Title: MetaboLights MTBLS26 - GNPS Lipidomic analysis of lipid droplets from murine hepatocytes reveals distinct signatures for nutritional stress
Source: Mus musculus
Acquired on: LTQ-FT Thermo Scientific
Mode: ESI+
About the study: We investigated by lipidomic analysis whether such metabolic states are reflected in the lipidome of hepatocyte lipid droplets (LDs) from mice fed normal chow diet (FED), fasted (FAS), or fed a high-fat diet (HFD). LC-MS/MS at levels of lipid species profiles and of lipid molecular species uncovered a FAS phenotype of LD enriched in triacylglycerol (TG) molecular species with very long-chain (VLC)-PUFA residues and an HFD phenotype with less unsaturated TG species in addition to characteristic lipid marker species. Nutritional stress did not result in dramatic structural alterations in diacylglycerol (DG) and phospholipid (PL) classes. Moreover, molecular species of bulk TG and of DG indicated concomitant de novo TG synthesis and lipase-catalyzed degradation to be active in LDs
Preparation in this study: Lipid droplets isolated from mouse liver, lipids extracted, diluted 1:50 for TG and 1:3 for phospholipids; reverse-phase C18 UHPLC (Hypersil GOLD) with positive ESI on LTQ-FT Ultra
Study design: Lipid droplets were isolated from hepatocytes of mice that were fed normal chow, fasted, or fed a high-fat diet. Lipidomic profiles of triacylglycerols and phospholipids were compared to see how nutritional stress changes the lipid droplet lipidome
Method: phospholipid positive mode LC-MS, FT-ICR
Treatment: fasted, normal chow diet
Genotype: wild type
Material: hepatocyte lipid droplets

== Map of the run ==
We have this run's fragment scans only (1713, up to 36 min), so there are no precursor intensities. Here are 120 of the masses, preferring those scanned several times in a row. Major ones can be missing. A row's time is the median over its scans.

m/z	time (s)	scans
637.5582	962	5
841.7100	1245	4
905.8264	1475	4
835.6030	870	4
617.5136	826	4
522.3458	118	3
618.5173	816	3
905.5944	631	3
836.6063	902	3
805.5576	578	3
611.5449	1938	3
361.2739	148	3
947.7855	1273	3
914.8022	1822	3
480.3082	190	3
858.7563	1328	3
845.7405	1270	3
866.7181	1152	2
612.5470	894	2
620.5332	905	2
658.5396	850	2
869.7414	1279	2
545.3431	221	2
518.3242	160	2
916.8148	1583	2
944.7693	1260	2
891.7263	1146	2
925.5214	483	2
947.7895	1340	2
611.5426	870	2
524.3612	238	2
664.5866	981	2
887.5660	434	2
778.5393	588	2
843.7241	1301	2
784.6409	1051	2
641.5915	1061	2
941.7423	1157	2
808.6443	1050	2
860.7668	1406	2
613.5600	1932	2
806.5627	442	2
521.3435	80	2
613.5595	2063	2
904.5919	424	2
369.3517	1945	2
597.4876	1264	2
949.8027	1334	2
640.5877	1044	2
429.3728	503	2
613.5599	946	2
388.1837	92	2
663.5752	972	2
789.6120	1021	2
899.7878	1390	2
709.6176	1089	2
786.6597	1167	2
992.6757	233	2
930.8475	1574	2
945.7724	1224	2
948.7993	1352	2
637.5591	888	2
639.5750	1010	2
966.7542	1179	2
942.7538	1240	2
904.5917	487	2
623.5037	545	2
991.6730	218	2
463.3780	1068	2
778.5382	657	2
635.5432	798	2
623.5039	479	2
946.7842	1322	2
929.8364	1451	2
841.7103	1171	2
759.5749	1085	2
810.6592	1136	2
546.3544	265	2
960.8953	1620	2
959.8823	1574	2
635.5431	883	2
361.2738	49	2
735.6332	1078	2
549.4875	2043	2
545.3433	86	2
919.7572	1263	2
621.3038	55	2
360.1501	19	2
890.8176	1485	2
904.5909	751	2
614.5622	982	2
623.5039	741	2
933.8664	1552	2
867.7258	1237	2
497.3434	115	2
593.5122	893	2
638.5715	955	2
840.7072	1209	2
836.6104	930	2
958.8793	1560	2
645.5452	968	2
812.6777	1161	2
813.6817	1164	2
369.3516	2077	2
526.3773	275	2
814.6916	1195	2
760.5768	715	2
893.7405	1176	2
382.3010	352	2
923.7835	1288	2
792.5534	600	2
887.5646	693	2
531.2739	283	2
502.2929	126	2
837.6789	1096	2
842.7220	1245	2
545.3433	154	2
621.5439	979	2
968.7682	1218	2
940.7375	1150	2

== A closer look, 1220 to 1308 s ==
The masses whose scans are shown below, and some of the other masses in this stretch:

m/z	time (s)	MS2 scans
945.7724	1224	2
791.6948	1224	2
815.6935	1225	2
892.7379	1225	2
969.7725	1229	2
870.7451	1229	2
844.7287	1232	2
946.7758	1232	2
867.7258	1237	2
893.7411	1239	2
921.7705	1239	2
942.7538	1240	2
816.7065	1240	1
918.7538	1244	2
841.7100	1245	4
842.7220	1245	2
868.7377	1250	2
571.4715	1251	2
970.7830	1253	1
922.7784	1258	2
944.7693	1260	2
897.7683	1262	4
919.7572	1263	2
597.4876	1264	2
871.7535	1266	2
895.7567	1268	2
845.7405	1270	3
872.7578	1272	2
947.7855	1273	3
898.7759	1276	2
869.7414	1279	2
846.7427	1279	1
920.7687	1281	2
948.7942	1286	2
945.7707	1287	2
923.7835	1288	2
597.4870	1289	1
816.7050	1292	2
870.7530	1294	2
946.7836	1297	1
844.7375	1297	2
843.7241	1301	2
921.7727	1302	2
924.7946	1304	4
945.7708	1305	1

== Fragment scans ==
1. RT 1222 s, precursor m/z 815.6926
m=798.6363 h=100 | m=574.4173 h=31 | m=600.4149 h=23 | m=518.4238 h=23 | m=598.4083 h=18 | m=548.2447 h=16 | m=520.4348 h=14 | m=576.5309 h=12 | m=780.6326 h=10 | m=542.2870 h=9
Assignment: Tentative composition C51H92NO6+. The selected precursor is its M+1 isotope peak.

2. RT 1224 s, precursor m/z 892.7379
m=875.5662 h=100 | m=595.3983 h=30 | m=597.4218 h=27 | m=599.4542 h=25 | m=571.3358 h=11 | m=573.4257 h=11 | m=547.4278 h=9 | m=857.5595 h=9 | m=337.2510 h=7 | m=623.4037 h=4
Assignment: Tentative composition C57H98NO6+. Much of the strong signal is not assigned to this ion.

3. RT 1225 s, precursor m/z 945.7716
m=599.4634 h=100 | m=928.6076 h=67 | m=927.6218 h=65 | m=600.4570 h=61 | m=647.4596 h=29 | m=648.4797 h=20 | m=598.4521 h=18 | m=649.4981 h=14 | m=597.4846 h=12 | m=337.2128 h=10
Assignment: Tentative composition C61H102NO6+. The selected precursor is its M+1 isotope peak. Estimated probability 0.70.

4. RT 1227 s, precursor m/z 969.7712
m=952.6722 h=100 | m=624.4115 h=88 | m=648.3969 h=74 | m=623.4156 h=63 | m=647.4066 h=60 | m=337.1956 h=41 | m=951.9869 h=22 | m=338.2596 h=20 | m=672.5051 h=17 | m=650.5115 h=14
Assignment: Tentative composition C63H102NO6+. The selected precursor is its M+1 isotope peak.

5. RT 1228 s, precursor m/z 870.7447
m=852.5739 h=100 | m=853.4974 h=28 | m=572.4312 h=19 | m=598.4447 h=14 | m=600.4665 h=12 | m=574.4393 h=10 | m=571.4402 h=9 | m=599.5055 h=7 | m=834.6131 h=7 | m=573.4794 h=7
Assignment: Tentative composition C55H98NO6+. The selected precursor is its M+2 isotope peak.

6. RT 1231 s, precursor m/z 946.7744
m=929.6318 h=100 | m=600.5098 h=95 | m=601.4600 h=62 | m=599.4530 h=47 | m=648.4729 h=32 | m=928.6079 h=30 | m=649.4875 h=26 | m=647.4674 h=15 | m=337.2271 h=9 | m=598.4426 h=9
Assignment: Tentative composition C61H102NO6+. The selected precursor is its M+2 isotope peak. Estimated probability 0.64.

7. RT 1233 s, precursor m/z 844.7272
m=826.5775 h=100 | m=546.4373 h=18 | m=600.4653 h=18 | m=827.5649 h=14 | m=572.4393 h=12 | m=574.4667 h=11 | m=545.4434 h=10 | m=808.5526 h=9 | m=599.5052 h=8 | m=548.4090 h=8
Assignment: Tentative composition C53H96NO6+. The selected precursor is its M+2 isotope peak.

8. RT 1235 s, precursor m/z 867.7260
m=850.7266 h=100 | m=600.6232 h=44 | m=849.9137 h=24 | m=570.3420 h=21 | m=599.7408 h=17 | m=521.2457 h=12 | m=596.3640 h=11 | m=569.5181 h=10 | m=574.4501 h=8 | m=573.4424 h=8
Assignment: Tentative composition C55H96NO6+. The selected precursor is its M+1 isotope peak.

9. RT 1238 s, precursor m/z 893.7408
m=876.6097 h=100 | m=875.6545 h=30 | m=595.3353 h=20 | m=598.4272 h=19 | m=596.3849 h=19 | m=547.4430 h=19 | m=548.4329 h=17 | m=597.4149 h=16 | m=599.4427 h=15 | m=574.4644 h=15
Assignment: Tentative composition C57H98NO6+. The selected precursor is its M+1 isotope peak.

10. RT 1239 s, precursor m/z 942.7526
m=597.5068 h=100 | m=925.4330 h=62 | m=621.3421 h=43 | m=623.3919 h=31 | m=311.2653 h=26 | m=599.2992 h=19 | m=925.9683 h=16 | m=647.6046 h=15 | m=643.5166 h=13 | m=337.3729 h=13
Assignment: Tentative composition C61H100NO6+. A better scan would help confirm this. Much of the strong signal is not assigned to this ion.

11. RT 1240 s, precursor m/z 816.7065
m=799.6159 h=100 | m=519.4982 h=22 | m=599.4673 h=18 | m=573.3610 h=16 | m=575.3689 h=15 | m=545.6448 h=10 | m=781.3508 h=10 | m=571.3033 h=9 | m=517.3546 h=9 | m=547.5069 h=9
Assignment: Tentative composition C51H94NO6+. A better scan would help confirm this. Much of the strong signal is not assigned to this ion.

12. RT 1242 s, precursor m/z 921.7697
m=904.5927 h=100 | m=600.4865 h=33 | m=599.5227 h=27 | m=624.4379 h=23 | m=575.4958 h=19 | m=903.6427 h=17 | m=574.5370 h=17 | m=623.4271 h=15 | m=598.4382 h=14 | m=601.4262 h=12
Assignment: Tentative composition C59H102NO6+. The selected precursor is its M+1 isotope peak.

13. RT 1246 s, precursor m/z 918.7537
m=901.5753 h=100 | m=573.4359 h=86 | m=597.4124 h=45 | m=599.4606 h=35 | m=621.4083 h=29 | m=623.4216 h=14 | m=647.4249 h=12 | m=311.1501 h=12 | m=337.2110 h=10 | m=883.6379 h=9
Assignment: Tentative composition C59H100NO6+.

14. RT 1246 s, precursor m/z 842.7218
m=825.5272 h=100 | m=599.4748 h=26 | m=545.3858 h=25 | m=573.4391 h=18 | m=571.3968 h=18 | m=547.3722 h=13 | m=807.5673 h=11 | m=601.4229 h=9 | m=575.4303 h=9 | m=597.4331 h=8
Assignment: Tentative composition C53H96NO6+. A better scan would help confirm this. Much of the strong signal is not assigned to this ion.

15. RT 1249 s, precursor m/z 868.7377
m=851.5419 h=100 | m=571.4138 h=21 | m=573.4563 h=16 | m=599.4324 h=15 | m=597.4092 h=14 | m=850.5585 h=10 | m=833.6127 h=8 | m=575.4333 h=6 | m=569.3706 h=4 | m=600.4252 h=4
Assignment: Tentative composition C55H98NO6+. A better scan would help confirm this. Much of the strong signal is not assigned to this ion.

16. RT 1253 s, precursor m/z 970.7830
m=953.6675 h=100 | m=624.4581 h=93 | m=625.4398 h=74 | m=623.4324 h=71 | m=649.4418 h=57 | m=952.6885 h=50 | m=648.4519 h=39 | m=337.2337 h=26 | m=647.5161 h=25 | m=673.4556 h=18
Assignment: Tentative composition C63H104NO6+. A better scan would help confirm this. Estimated probability 0.72.
Peak assignments: 623.4324 C39H59O6+; 624.4581 C39H62NO5+; 649.4418 C41H61O6+

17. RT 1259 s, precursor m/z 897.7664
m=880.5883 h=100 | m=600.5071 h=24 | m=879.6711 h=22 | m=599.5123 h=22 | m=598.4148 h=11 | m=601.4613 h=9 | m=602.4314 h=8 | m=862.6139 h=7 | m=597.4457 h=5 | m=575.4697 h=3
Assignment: Tentative composition C57H102NO6+. The selected precursor is its M+1 isotope peak.

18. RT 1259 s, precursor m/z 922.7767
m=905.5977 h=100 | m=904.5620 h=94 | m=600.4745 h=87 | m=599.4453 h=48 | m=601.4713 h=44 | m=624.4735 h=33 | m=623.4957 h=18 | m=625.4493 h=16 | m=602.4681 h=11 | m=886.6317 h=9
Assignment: Tentative composition C59H102NO6+. The selected precursor is its M+2 isotope peak.

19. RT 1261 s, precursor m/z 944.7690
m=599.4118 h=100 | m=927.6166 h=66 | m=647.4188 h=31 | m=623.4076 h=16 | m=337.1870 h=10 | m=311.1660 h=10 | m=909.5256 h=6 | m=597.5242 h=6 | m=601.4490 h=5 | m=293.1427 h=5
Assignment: Tentative composition C61H102NO6+. Much of the strong signal is not assigned to this ion.

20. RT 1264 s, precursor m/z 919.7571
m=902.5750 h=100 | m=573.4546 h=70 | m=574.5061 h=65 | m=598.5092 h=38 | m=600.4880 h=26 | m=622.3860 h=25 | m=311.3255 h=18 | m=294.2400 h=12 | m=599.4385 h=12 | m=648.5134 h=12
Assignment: Tentative composition C59H100NO6+. The selected precursor is its M+1 isotope peak. Estimated probability 0.63.

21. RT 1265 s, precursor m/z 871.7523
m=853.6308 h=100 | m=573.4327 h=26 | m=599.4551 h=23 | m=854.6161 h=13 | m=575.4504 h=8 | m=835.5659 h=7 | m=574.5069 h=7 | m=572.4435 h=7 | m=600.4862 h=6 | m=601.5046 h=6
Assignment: Tentative composition C55H100NO6+. The selected precursor is its M+1 isotope peak.

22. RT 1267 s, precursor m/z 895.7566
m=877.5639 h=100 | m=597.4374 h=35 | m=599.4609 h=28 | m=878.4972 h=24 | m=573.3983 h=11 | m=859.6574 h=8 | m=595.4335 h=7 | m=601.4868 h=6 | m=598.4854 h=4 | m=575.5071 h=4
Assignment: Tentative composition C57H100NO6+. The selected precursor is its M+1 isotope peak.

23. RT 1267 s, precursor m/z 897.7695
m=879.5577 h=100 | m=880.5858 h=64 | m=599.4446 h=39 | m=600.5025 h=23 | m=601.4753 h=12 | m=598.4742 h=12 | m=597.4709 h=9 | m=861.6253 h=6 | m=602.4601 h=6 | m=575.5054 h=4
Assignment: Tentative composition C57H102NO6+. The selected precursor is its M+1 isotope peak.

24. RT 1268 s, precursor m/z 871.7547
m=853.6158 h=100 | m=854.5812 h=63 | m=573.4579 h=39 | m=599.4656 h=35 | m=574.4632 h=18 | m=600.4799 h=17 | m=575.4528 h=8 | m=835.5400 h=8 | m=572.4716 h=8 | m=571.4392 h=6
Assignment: Tentative composition C55H100NO6+. The selected precursor is its M+1 isotope peak.

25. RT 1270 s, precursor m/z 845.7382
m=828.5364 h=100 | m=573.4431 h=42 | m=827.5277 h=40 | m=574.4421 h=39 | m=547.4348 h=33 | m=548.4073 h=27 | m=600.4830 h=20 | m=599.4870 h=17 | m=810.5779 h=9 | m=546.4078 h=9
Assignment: Tentative composition C53H98NO6+. The selected precursor is its M+1 isotope peak.

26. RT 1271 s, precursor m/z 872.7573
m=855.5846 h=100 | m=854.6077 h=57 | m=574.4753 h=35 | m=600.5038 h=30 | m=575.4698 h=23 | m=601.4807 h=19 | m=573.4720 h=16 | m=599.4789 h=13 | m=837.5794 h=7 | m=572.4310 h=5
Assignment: Tentative composition C55H100NO6+. The selected precursor is its M+2 isotope peak.

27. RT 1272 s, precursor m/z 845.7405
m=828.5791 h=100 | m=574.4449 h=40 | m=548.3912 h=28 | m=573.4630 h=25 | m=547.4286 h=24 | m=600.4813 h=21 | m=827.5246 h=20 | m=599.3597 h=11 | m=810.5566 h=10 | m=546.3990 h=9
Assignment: Tentative composition C53H98NO6+. The selected precursor is its M+1 isotope peak.

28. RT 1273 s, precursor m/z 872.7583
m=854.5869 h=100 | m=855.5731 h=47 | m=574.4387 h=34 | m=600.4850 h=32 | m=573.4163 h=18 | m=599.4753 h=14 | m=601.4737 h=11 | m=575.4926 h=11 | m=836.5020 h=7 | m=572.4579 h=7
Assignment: Tentative composition C55H100NO6+. The selected precursor is its M+2 isotope peak.

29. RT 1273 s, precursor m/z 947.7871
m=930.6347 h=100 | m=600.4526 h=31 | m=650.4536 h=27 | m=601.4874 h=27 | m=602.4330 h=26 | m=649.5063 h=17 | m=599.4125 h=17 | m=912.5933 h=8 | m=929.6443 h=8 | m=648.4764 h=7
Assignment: Tentative composition C61H104NO6+. The selected precursor is its M+1 isotope peak. Estimated probability 0.64.

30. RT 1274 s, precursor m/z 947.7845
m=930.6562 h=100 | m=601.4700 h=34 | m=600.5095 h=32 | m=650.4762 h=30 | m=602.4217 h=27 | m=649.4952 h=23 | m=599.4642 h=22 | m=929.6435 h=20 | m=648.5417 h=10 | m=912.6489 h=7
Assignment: Tentative composition C61H104NO6+. The selected precursor is its M+1 isotope peak.

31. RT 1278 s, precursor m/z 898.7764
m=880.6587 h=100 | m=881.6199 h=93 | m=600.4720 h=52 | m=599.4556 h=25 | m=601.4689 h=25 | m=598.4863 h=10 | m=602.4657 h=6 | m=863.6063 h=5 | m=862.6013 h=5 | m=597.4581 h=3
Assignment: Tentative composition C57H102NO6+. The selected precursor is its M+2 isotope peak.

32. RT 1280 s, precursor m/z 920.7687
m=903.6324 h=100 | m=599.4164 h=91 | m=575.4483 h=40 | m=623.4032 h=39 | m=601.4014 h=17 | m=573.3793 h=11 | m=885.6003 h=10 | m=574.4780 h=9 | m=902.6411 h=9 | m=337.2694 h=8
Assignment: Tentative composition C59H102NO6+. Much of the strong signal is not assigned to this ion.

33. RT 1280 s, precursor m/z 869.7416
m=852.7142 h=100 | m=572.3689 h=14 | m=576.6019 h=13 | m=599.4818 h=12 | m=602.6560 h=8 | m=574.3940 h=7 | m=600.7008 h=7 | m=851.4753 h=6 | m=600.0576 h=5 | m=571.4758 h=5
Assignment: Tentative composition C55H98NO6+. The selected precursor is its M+1 isotope peak. Estimated probability 0.58.

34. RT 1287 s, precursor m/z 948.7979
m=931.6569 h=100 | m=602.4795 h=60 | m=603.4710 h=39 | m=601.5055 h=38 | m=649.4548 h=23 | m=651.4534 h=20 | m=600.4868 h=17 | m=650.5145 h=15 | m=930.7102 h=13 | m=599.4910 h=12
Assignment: Tentative composition C61H106NO6+. A better scan would help confirm this. Much of the strong signal is not assigned to this ion.

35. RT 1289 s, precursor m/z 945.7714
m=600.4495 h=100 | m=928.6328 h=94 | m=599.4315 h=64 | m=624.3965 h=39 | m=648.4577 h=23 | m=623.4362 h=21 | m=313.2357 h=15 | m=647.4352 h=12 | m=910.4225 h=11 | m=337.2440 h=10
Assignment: Tentative composition C61H102NO6+. The selected precursor is its M+1 isotope peak. Estimated probability 0.66.

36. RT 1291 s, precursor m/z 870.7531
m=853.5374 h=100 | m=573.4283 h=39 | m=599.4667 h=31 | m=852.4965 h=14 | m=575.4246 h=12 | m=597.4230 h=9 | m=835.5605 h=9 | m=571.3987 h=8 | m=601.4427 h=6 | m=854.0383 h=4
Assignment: Tentative composition C55H100NO6+. Much of the strong signal is not assigned to this ion.

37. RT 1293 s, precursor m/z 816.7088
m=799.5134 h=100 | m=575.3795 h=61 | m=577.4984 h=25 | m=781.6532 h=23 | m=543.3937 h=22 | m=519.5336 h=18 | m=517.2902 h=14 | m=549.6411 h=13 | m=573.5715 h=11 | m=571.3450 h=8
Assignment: Tentative composition C51H94NO6+. A better scan would help confirm this. Much of the strong signal is not assigned to this ion.

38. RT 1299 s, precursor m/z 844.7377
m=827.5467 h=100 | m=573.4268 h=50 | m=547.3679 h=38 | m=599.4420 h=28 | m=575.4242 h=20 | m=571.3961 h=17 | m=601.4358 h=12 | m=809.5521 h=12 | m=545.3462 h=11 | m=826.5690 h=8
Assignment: Tentative composition C53H98NO6+. A better scan would help confirm this. Much of the strong signal is not assigned to this ion.

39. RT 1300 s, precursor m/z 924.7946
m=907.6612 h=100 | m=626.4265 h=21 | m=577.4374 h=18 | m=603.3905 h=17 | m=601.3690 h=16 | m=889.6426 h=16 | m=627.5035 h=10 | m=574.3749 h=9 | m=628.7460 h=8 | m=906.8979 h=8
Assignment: Tentative composition C59H106NO6+. A better scan would help confirm this. Much of the strong signal is not assigned to this ion.

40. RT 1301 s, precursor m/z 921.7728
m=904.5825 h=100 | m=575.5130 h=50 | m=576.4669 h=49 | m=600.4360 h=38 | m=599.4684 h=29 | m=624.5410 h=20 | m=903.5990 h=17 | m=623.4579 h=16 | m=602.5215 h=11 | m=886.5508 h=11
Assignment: Tentative composition C59H102NO6+. The selected precursor is its M+1 isotope peak. Estimated probability 0.67.

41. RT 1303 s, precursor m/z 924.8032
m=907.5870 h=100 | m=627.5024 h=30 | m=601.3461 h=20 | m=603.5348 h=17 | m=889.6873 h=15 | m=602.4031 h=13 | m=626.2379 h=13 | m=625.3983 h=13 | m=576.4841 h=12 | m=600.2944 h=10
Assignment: Tentative composition C59H106NO6+. Much of the strong signal is not assigned to this ion.

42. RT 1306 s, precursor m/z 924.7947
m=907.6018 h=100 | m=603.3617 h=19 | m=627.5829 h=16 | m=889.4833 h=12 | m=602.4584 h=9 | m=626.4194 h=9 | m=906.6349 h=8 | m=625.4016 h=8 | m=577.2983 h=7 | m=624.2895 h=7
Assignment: Tentative composition C59H106NO6+. A better scan would help confirm this. Much of the strong signal is not assigned to this ion.

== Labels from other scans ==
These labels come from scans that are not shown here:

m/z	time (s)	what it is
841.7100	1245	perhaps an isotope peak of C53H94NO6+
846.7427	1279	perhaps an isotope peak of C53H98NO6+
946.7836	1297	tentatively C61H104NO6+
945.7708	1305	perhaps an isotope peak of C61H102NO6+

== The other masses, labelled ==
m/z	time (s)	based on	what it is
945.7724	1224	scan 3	perhaps an isotope peak of C61H102NO6+
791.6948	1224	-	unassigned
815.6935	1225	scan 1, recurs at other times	perhaps an isotope peak of C51H92NO6+ (perhaps background, or a peak's tail)
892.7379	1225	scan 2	tentatively C57H98NO6+ (the spectrum may be mixed)
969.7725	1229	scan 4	perhaps an isotope peak of C63H102NO6+
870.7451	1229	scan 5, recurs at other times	perhaps an isotope peak of C55H98NO6+ (perhaps background, or a peak's tail)
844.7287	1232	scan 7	perhaps an isotope peak of C53H96NO6+
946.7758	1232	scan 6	perhaps an isotope peak of C61H102NO6+
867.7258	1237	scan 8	perhaps an isotope peak of C55H96NO6+
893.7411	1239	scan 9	perhaps an isotope peak of C57H98NO6+
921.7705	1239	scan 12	perhaps an isotope peak of C59H102NO6+
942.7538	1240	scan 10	tentatively C61H100NO6+ (the spectrum may be mixed)
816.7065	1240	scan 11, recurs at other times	tentatively C51H94NO6+ (the spectrum may be mixed) (perhaps background, or a peak's tail)
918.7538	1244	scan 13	tentatively C59H100NO6+
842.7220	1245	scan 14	tentatively C53H96NO6+ (the spectrum may be mixed)
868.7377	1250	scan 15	tentatively C55H98NO6+ (the spectrum may be mixed)
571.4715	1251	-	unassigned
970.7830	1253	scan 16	tentatively C63H104NO6+
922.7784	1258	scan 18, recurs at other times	perhaps an isotope peak of C59H102NO6+ (perhaps background, or a peak's tail)
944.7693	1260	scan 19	tentatively C61H102NO6+ (the spectrum may be mixed)
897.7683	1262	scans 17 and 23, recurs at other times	perhaps an isotope peak of C57H102NO6+ (perhaps background, or a peak's tail)
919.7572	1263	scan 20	perhaps an isotope peak of C59H100NO6+
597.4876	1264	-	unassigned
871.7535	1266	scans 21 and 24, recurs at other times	perhaps an isotope peak of C55H100NO6+ (perhaps background, or a peak's tail)
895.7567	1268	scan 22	perhaps an isotope peak of C57H100NO6+
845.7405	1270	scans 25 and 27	perhaps an isotope peak of C53H98NO6+
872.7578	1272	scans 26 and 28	perhaps an isotope peak of C55H100NO6+
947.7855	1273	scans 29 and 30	perhaps an isotope peak of C61H104NO6+
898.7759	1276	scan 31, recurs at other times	perhaps an isotope peak of C57H102NO6+ (perhaps background, or a peak's tail)
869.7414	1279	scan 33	perhaps an isotope peak of C55H98NO6+
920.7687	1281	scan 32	tentatively C59H102NO6+ (the spectrum may be mixed)
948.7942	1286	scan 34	tentatively C61H106NO6+ (the spectrum may be mixed)
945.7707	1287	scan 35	perhaps an isotope peak of C61H102NO6+
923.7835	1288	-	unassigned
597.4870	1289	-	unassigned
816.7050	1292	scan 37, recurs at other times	tentatively C51H94NO6+ (the spectrum may be mixed) (perhaps background, or a peak's tail)
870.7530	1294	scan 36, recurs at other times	tentatively C55H100NO6+ (the spectrum may be mixed) (perhaps background, or a peak's tail)
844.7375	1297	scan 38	tentatively C53H98NO6+ (the spectrum may be mixed)
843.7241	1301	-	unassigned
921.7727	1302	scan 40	perhaps an isotope peak of C59H102NO6+
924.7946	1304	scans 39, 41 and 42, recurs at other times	tentatively C59H106NO6+ (the spectrum may be mixed) (perhaps background, or a peak's tail)